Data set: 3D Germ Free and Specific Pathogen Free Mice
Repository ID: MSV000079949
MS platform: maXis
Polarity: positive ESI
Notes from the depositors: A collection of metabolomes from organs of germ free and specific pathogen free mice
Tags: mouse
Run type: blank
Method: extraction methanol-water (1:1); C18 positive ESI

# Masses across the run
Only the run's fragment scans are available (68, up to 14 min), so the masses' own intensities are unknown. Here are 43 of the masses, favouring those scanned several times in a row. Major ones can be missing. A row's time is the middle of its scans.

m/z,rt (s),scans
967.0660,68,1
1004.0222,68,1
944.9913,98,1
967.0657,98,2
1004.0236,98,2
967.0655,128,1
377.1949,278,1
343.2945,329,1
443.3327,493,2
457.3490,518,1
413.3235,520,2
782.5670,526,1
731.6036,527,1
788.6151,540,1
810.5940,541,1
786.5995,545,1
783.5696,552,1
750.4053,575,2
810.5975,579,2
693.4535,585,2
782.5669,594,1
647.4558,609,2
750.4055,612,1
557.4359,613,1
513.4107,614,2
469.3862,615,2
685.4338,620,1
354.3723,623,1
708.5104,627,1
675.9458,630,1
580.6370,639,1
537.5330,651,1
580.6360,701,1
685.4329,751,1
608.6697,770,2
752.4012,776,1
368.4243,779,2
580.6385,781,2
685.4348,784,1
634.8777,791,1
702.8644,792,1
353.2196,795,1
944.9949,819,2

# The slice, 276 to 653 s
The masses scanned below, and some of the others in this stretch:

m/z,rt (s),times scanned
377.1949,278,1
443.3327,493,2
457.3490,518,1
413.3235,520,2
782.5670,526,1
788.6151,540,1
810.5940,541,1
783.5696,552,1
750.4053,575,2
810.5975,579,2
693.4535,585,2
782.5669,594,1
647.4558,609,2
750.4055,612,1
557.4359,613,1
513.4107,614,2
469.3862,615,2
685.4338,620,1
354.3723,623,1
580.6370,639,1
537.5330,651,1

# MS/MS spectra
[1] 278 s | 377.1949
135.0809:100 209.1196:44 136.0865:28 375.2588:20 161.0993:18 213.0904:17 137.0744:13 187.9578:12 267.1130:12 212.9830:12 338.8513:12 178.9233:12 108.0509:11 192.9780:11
[M+H]+ of C21H28O6, probably Bisphenol A bis(2,3-dihydroxypropyl) ether, CC(C)(c1ccc(OCC(O)CO)cc1)c1ccc(OCC(O)CO)cc1. Some main peaks are unassigned, so the spectrum may be mixed.

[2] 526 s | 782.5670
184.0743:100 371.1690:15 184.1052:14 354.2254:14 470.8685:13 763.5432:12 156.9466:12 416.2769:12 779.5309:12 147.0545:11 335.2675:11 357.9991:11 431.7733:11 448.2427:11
Likely the lipid PC 36:4 (C44H80NO8P, [M+H]+).

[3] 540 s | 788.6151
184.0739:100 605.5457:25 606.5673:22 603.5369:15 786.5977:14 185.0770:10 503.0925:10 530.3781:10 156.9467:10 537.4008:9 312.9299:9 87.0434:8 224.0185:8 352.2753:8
Fragments are those of a phosphatidylcholine. Mass fits PC 36:1, C44H86NO8P, as [M+H]+. Sum composition; the individual chains are not resolved.
Fragment ions: 87.0434 C4H7O2+ | 184.0739 C5H15NO4P+ | 603.5369 C39H71O4+

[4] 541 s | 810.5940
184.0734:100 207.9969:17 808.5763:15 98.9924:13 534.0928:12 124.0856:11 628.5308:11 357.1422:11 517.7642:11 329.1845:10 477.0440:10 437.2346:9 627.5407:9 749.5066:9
Comes out with scan 3, and the two masses fit one molecule, C44H86NO8P, as [M+H]+ there and [M+Na]+ here. From this scan alone: Tentatively the lipid PC 38:4 (C46H84NO8P, [M+H]+). This scan alone may not settle the call. (p = 0.63).
Fragment ions: 184.0734 C5H15NO4P+ | 628.5308 C40H70NO4+ (C6H15O4P lost)

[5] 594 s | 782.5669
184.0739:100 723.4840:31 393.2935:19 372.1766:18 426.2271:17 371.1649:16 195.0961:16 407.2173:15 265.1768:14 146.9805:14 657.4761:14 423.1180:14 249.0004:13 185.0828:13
Likely the lipid PC 36:4 (C44H80NO8P, [M+H]+). (p = 0.75).
Fragment ions: 184.0739 C5H15NO4P+ | 185.0828 C12H11NO+• | 407.2173 C19H36O7P+ | 657.4761 C36H68NO7P+•

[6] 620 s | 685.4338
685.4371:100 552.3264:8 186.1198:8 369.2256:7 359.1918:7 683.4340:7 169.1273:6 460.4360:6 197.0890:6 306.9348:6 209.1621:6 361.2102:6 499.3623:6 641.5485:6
Composition C42H63NaO4P+; not identified further. Another ion of the same compound would help confirm this.

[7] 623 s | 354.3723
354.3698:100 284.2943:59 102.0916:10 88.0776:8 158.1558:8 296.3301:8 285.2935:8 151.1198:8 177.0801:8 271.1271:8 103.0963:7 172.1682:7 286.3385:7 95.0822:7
Fragments with one fitting formula: 102.0916 C5H12NO+. Candidate ion formulas, none certain: C23H48NO+ 0.24. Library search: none.

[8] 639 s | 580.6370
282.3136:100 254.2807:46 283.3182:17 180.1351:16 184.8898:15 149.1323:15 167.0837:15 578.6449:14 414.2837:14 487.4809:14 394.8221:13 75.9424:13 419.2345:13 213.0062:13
Fragments with one fitting formula: 149.1323 C11H17+. Formula: undetermined. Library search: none.

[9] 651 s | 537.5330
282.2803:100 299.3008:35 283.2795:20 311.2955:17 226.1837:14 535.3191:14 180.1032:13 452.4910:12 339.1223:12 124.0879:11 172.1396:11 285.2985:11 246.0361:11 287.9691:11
Best ion formula, uncertain: C34H69N2O2+. This scan alone may not settle the call.

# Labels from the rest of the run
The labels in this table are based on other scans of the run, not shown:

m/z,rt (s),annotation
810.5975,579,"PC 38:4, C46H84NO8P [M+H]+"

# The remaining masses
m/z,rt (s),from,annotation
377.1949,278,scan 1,"likely Bisphenol A bis(2,3-dihydroxypropyl) ether, C21H28O6 [M+H]+ (the spectrum may be mixed), usually a lab contaminant"
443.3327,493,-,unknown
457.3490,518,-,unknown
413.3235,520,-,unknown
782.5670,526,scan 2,"likely PC 36:4, C44H80NO8P [M+H]+"
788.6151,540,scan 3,"PC 36:1, C44H86NO8P [M+H]+"
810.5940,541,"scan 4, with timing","tentatively PC 38:4, C46H84NO8P [M+H]+, though it may just be [M+Na]+ of the molecule that gives 788.6151 (PC 36:1)"
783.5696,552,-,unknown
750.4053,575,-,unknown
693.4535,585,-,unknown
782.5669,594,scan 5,"likely PC 36:4, C44H80NO8P [M+H]+"
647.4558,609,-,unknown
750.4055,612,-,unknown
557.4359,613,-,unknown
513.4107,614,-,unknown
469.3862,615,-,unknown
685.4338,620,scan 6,probably C42H63NaO4P+
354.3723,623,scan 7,unknown
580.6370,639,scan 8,unknown
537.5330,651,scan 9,tentatively C34H69N2O2+